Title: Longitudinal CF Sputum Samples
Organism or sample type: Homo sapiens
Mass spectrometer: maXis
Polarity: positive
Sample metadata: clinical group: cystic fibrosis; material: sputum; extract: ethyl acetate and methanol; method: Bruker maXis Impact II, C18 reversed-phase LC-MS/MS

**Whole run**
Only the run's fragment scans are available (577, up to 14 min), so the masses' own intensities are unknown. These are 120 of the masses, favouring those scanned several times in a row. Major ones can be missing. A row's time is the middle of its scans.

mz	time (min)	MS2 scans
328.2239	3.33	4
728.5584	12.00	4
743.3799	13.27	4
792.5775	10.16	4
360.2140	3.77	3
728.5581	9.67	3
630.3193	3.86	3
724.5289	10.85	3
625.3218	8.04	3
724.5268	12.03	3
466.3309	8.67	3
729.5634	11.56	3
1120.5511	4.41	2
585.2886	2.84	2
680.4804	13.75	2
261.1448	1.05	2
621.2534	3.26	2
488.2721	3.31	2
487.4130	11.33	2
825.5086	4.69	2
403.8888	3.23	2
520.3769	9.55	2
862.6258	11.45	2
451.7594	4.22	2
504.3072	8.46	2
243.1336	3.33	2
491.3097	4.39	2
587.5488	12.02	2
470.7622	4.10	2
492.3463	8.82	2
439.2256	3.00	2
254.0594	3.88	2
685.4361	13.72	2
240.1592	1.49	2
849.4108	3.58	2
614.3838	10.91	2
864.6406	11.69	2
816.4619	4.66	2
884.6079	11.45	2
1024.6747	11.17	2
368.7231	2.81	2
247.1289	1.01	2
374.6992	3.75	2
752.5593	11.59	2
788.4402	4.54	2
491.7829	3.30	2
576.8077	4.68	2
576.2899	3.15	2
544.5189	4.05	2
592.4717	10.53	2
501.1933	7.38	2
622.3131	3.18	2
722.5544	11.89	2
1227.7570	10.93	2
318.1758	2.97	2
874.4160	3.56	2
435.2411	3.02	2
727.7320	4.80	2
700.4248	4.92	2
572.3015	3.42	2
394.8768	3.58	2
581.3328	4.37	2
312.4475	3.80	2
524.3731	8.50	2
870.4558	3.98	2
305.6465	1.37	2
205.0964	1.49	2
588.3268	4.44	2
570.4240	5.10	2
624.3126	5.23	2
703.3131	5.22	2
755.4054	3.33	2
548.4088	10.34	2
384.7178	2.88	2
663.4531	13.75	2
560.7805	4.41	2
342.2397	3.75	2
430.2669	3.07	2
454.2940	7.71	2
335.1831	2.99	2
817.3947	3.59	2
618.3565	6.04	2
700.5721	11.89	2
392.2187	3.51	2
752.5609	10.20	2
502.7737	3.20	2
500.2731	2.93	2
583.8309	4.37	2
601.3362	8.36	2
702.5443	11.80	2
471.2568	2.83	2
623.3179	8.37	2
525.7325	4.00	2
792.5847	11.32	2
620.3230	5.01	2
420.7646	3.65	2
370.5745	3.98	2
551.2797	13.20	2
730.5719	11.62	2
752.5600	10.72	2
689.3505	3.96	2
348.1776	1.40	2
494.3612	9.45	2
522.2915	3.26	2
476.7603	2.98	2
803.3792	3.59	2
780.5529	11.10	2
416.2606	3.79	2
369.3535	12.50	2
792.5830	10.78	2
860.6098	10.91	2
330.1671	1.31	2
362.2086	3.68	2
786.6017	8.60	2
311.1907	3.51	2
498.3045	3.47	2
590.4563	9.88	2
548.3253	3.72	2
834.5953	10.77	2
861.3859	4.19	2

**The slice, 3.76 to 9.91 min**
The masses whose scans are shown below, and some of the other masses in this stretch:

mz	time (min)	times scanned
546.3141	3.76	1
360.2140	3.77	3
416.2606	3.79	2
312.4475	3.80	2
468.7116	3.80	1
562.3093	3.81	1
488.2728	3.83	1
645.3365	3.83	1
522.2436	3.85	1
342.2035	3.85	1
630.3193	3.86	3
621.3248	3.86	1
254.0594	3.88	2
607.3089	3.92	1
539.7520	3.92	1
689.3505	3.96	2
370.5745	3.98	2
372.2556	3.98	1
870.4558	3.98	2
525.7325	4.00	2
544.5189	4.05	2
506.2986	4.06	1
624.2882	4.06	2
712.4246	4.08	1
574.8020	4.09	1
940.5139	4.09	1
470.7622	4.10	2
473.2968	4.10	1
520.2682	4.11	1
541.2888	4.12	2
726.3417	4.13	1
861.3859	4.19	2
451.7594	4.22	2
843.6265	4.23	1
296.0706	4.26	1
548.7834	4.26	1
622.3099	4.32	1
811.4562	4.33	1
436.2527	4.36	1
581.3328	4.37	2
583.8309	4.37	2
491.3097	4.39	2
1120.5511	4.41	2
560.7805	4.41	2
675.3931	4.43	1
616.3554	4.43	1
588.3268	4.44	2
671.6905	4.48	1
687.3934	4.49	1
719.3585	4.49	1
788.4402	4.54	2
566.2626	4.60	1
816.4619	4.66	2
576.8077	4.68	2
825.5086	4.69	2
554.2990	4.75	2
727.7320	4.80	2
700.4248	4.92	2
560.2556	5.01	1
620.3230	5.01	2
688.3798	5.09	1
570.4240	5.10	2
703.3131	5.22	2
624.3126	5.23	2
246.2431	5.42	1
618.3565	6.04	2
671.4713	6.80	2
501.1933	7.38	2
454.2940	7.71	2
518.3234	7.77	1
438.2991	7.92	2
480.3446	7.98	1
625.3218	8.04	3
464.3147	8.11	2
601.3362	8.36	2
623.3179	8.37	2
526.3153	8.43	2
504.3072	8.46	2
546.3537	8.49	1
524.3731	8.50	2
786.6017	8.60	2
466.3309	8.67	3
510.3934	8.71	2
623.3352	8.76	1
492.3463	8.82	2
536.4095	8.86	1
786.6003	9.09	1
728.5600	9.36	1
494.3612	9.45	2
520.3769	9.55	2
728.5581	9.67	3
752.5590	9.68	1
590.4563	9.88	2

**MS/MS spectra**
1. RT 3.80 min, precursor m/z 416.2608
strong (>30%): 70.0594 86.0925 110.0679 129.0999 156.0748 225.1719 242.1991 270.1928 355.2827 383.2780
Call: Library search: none. Formula: undetermined.

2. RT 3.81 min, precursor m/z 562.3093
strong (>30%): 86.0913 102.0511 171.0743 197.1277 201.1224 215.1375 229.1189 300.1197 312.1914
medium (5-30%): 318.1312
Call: Tentative composition C24H44N5O10+. Estimated probability 0.72.
Peak formulas, by exact mass: 171.0743 C5H9N5O2+•; 197.1277 C10H17N2O2+; 201.1224 C9H17N2O3+; 215.1375 C10H19N2O3+; 229.1189 C13H15N3O+•; 312.1914 C15H26N3O4+; 318.1312 C14H22O8+•

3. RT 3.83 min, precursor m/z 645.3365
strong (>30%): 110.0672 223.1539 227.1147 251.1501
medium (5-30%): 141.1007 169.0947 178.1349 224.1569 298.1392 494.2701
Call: Tentative composition C30H45N8O8+. Estimated probability 0.52.
Peak formulas, by exact mass: 178.1349 C12H18O+•; 251.1501 C12H19N4O2+

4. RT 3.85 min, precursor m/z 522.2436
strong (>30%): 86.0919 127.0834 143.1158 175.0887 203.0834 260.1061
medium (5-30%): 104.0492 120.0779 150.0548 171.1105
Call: Tentative composition C21H40N5O6S2+. Estimated probability 0.69.
Peak formulas, by exact mass: 104.0492 C7H6N+; 150.0548 C8H8NO2+; 175.0887 C7H15N2OS+; 203.0834 C8H15N2O2S+

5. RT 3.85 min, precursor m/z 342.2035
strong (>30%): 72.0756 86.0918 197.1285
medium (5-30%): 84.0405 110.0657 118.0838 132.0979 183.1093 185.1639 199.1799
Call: Composition C16H28N3O5+; not identified further. This ion alone may not settle the call. Some main peaks are unassigned, so the spectrum may be mixed.

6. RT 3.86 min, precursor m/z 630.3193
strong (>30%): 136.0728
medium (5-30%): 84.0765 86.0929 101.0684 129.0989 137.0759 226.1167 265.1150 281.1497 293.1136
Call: Likely formula C31H43N5O9 ([M+H]+, ion C31H44N5O9+). This scan alone may not settle the call. Estimated probability 0.73.
Peak formulas, by exact mass: 226.1167 C10H16N3O3+; 281.1497 C14H21N2O4+; 293.1136 C14H17N2O5+

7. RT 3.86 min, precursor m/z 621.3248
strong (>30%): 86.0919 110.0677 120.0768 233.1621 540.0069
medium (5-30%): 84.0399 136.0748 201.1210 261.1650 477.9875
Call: Tentative composition C29H45N6O9+. Estimated probability 0.59.
Chance of each structure for C29H44N6O9 [M+H]+: CC(C)CC(NC(=O)C(NC(=O)C(N)CCC(=O)O)C(C)C)C(=O)NC(Cc1ccccc1)C(=O)NC(CC(N)=O)C(=O)O (0.11); CC(N)C(=O)NC(Cc1ccccc1)C(=O)NC(CCC(=O)O)C(=O)NC(C(=O)NC(C(=O)NCC(=O)O)C(C)C)C(C)C (0.04); CC(C)CC(NC(=O)C(N)Cc1ccccc1)C(=O)NC(CC(=O)O)C(=O)NC(CCC(N)=O)C(=O)NC(C(=O)O)C(C)C (0.03); not listed (0.82)
Peak formulas, by exact mass: 136.0748 C8H10NO+; 261.1650 C9H21N6O3+

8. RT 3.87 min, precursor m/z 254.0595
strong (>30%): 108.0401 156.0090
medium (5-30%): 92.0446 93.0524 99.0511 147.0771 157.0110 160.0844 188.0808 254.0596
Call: Tentative composition C10H12N3O3S+. This scan alone may not settle the call.

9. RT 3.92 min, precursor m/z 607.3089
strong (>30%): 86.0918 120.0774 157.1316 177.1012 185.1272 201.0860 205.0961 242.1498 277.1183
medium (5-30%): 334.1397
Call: Likely formula C28H42N6O9 ([M+H]+, ion C28H43N6O9+). Estimated probability 0.81.
Chance of each structure for C28H42N6O9 [M+H]+: CC(C)CC(NC(=O)C(C)N)C(=O)NCC(=O)NC(Cc1ccccc1)C(=O)NC(CCC(=O)O)C(=O)NC(C)C(=O)O (in silico) (0.11); not listed (0.89)
Peak formulas, by exact mass: 177.1012 C10H13N2O+; 185.1272 C9H17N2O2+; 201.0860 C8H13N2O4+; 205.0961 C11H13N2O2+; 242.1498 C11H20N3O3+; 334.1397 C16H20N3O5+

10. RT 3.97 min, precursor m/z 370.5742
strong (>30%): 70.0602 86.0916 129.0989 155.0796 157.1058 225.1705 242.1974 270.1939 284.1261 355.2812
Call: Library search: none. Formula: undetermined.

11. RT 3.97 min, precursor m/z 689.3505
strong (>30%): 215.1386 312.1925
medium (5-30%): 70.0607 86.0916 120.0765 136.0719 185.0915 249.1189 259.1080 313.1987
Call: Likely formula C33H48N6O10 ([M+H]+, ion C33H49N6O10+). Estimated probability 0.90.
Chance of each structure for C33H48N6O10 [M+H]+: CC(C)C(NC(=O)C1CCCN1C(=O)C1CCCN1C(=O)C(NC(=O)C(Cc1ccccc1)NC(=O)C(N)CCC(=O)O)C(C)O)C(=O)O (in silico) (0.21); not listed (0.79)
Peak formulas, by exact mass: 136.0719 C3H10N3O3+; 185.0915 C8H13N2O3+; 215.1386 C10H19N2O3+; 249.1189 C8H17N4O5+; 259.1080 C14H15N2O3+

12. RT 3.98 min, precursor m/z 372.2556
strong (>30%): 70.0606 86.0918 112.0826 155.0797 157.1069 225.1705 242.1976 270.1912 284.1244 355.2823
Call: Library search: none. Formula: undetermined.

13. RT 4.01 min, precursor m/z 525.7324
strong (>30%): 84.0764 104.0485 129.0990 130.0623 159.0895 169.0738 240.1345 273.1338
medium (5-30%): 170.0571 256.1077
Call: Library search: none. Formula: undetermined. Fragments with one fitting formula: 104.0485 C7H6N+.

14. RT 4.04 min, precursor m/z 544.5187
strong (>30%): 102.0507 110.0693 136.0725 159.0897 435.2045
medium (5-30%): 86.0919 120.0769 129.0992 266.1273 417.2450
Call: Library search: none. Formula: undetermined.

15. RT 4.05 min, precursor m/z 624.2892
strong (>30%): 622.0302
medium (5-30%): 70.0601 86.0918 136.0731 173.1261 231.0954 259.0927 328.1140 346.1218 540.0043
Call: Likely formula C28H41N5O11 ([M+H]+, ion C28H42N5O11+). Some main peaks are unassigned, so the spectrum may be mixed.

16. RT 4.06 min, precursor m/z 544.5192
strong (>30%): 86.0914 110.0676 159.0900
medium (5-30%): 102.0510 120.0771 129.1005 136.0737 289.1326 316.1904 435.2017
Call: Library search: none. Formula: undetermined.

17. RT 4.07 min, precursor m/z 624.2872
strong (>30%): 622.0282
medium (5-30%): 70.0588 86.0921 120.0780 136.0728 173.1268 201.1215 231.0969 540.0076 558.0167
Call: Likely formula C28H41N5O11 ([M+H]+, ion C28H42N5O11+). Some main peaks are unassigned, so the spectrum may be mixed.

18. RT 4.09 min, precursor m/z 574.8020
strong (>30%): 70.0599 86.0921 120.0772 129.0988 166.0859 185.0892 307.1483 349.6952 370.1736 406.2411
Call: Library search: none. Formula: undetermined.

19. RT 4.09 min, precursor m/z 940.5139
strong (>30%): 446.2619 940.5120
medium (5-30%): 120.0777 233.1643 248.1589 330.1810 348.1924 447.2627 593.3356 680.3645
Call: Tentative composition C46H70N9O12+. Estimated probability 0.68.
Peak formulas, by exact mass: 233.1643 C14H21N2O+; 248.1589 C10H22N3O4+; 330.1810 C18H24N3O3+; 940.5120 C46H70N9O12+ (precursor)

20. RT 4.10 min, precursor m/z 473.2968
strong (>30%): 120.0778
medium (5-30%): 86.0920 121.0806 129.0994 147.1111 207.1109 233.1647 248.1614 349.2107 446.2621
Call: Tentative composition C22H41N4O7+. This scan alone may not settle the call. Estimated probability 0.66.
Peak formulas, by exact mass: 207.1109 C11H15N2O2+; 233.1647 C14H21N2O+; 349.2107 C19H29N2O4+

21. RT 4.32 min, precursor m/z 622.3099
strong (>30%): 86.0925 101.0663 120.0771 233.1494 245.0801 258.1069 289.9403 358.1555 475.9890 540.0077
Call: Composition C29H44N5O10+; not identified further. This scan alone may not settle the call.

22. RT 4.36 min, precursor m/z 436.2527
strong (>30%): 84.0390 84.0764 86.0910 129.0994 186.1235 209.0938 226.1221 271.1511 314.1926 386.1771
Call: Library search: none. Formula: undetermined.

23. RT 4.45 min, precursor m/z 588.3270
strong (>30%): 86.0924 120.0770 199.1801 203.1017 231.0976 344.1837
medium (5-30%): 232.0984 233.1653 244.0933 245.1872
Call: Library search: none. Formula: undetermined.

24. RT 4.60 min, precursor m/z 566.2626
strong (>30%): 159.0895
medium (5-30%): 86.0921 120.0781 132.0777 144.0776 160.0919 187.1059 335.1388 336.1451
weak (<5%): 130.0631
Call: Likely formula C29H35N5O7 ([M+H]+, ion C29H36N5O7+).

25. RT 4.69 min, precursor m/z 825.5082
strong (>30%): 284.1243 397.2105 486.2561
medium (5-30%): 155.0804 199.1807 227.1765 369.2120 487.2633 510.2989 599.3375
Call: Tentative composition C39H69N8O11+. Estimated probability 0.76.
Peak formulas, by exact mass: 155.0804 C7H11N2O2+; 199.1807 C11H23N2O+

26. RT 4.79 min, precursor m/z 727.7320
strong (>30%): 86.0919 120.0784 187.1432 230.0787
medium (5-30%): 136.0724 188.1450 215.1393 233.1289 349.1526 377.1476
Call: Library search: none. Formula: undetermined.

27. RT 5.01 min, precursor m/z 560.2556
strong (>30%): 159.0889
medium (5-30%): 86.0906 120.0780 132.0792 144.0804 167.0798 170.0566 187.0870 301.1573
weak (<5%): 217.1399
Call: Likely formula C27H37N5O6S ([M+H]+, ion C27H38N5O6S+). Estimated probability 0.94.
Chance of each structure for C27H37N5O6S [M+H]+: CCC(C)C(NC(=O)C(Cc1c[nH]c2ccccc12)NC(=O)C(CCSC)NC(=O)C1CCC(=O)N1)C(=O)O (in silico) (0.18); not listed (0.82)
Peak formulas, by exact mass: 144.0804 C10H10N+; 167.0798 C6H9N5O+•; 187.0870 C11H11N2O+

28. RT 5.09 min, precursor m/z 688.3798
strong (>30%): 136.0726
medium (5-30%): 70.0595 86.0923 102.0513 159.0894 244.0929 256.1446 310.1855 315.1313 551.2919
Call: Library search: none. Ranked ion formulas (unconfirmed): C32H60NNaO11P+, score 0.22.

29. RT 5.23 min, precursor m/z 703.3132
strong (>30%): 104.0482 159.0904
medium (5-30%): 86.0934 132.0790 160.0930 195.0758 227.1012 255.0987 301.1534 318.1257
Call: Tentative composition C33H47N6O9S+. Estimated probability 0.62.
Peak formulas, by exact mass: 104.0482 C7H6N+; 159.0904 C10H11N2+; 195.0758 C9H11N2O3+; 227.1012 C10H15N2O4+

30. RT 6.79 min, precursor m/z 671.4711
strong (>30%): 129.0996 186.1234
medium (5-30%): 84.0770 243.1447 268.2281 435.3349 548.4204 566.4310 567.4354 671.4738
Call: Likely formula C33H62N6O8 ([M+H]+, ion C33H63N6O8+). Estimated probability 0.79.
Peak formulas, by exact mass: 186.1234 C8H16N3O2+; 243.1447 C10H19N4O3+; 435.3349 C26H45NO4+•; 671.4738 C33H63N6O8+ (precursor)

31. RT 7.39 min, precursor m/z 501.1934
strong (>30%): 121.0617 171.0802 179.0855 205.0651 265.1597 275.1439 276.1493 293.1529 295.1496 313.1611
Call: Likely Fluticasone propionate, CCC(=O)OC1(C(=O)SCF)C(C)CC2C3CC(F)C4=CC(=O)C=CC4(C)C3(F)C(O)CC21C (C25H31F3O5S, [M+H]+). Estimated probability 0.84.
Chance of each structure for C25H31F3O5S [M+H]+: Fluticasone propionate, CCC(=O)OC1(C(=O)SCF)C(C)CC2C3CC(F)C4=CC(=O)C=CC4(C)C3(F)C(O)CC21C (0.84); CC1CC2C3CC(F)C4=CC(=O)C=CC4(C)C3(F)C(O)CC2(C)C1(CC(=O)CO)C(=O)SCF (0.04); not listed (0.12)

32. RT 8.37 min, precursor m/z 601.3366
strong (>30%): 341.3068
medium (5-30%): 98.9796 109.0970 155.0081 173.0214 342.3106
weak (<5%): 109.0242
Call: Tentative composition C27H54O12P+. This ion alone may not settle the call.

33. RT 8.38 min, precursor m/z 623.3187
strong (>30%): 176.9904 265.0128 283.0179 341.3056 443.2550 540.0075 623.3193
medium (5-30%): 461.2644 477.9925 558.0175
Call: Composition C27H53NaO12P+; not identified further. This scan alone may not settle the call.

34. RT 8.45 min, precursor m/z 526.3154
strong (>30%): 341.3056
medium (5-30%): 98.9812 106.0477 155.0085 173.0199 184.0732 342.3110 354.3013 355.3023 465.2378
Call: Lipid LPS 18:0 (C24H48NO9P, [M+H]+); chains and positions are not fixed. Estimated probability 0.90.
Peak formulas, by exact mass: 173.0199 C3H10O6P+; 184.0732 C5H15NO4P+; 341.3056 C21H41O3+

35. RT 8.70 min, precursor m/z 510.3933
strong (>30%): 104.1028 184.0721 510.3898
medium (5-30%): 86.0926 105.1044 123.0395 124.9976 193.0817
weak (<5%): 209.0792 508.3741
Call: Composition C26H57NO6P+; not identified further. Some main peaks are unassigned, so the spectrum may be mixed.

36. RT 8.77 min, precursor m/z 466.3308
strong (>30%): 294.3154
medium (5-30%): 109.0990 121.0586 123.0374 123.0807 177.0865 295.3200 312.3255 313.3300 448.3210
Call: Tentative composition C23H49NO6P+. The call may need more than this one scan. Estimated probability 0.77.
Peak formulas, by exact mass: 123.0807 C8H11O+; 294.3154 C20H40N+; 312.3255 C20H42NO+

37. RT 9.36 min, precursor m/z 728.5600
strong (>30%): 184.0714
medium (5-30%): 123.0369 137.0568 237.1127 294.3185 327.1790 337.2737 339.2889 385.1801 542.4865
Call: Composition C41H79NO7P+; not identified further. Estimated probability 0.97. Likely class: Glycerophospholipids. This scan alone may not settle the call.
Peak formulas, by exact mass: 237.1127 C13H17O4+; 337.2737 C21H37O3+; 339.2889 C21H39O3+

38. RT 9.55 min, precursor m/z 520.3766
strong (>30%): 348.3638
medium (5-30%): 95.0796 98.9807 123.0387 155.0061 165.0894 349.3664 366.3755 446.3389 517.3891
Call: Tentative composition C27H55NO6P+. This scan alone may not settle the call.

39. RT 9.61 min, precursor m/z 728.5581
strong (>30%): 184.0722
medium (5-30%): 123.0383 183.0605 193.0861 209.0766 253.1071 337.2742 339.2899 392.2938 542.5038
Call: Composition C41H79NO7P+; not identified further. This scan alone may not settle the call. Estimated probability 0.90.
Peak formulas, by exact mass: 184.0722 C5H15NO4P+; 193.0861 C11H13O3+; 337.2742 C21H37O3+; 339.2899 C21H39O3+; 392.2938 C27H38NO+

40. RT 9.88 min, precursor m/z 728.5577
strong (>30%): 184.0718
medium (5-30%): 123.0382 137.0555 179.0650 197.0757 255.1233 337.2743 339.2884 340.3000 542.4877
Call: Composition C41H79NO7P+; not identified further. This scan alone may not settle the call. Estimated probability 0.91.
Peak formulas, by exact mass: 184.0718 C5H15NO4P+; 337.2743 C21H37O3+; 339.2884 C21H39O3+; 340.3000 C24H38N+

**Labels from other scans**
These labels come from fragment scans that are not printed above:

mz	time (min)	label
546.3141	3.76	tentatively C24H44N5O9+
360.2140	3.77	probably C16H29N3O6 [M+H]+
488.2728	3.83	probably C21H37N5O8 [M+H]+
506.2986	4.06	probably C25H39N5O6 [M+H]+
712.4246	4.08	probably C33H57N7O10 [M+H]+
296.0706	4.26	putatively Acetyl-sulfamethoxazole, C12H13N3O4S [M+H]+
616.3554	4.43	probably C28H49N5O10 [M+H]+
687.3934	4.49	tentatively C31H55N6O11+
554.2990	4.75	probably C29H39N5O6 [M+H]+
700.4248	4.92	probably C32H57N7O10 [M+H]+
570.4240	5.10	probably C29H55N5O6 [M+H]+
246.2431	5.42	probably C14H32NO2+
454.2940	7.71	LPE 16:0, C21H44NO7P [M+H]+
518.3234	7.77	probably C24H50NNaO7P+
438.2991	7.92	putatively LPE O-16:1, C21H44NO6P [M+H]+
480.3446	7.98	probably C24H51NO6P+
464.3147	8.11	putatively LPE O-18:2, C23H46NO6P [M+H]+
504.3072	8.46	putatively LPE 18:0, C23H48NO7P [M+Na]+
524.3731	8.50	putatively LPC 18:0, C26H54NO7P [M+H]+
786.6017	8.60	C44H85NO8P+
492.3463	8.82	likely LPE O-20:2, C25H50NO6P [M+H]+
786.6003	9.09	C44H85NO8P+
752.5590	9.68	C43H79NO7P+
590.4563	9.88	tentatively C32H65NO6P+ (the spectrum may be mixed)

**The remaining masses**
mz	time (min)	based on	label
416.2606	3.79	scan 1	not assigned
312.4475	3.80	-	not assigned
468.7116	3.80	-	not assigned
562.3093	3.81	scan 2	tentatively C24H44N5O10+
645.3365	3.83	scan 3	tentatively C30H45N8O8+
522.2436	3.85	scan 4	tentatively C21H40N5O6S2+
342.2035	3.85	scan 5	probably C16H28N3O5+ (the spectrum may be mixed)
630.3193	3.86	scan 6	probably C31H43N5O9 [M+H]+
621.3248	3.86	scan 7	tentatively C29H45N6O9+
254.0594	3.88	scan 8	tentatively C10H12N3O3S+
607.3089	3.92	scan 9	probably C28H42N6O9 [M+H]+
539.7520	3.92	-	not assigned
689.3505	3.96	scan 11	probably C33H48N6O10 [M+H]+
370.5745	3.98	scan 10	not assigned
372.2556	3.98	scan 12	not assigned
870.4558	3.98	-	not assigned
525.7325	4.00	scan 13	not assigned
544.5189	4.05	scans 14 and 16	not assigned
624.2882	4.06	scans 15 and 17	probably C28H41N5O11 [M+H]+ (the spectrum may be mixed)
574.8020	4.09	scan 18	not assigned
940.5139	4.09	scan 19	tentatively C46H70N9O12+
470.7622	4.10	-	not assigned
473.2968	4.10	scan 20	tentatively C22H41N4O7+
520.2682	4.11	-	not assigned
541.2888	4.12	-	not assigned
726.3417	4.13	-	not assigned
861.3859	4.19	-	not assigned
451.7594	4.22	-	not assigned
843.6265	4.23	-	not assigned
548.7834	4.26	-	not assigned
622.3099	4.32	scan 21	probably C29H44N5O10+
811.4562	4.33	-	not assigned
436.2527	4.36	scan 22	not assigned
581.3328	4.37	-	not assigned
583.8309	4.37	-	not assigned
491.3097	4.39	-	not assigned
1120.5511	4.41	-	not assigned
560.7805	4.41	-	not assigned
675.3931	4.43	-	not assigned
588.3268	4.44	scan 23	not assigned
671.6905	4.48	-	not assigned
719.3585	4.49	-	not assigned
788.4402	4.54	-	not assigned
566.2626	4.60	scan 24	probably C29H35N5O7 [M+H]+
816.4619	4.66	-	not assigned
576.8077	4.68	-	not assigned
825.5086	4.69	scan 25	tentatively C39H69N8O11+
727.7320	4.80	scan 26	not assigned
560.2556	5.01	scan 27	probably C27H37N5O6S [M+H]+
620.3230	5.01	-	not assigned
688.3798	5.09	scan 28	not assigned
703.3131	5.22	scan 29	tentatively C33H47N6O9S+
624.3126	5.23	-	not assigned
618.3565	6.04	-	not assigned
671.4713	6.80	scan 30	probably C33H62N6O8 [M+H]+
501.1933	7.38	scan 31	likely Fluticasone propionate, C25H31F3O5S [M+H]+
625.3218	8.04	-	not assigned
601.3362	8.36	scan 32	tentatively C27H54O12P+
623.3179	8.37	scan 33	probably C27H53NaO12P+
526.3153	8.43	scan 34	LPS 18:0, C24H48NO9P [M+H]+
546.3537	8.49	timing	probably [M+Na]+ of the molecule that gives 524.3731 (putatively LPC 18:0)
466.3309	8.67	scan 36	tentatively C23H49NO6P+
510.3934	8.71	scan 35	probably C26H57NO6P+ (the spectrum may be mixed)
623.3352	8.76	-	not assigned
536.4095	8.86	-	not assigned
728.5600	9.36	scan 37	probably C41H79NO7P+
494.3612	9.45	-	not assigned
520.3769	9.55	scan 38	tentatively C27H55NO6P+
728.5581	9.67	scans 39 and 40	probably C41H79NO7P+

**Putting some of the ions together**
- At 8.50 min, 2 masses probably come from one molecule, putatively LPC 18:0 (C26H54NO7P): 524.3731 [M+H]+ and 546.3537 [M+Na]+.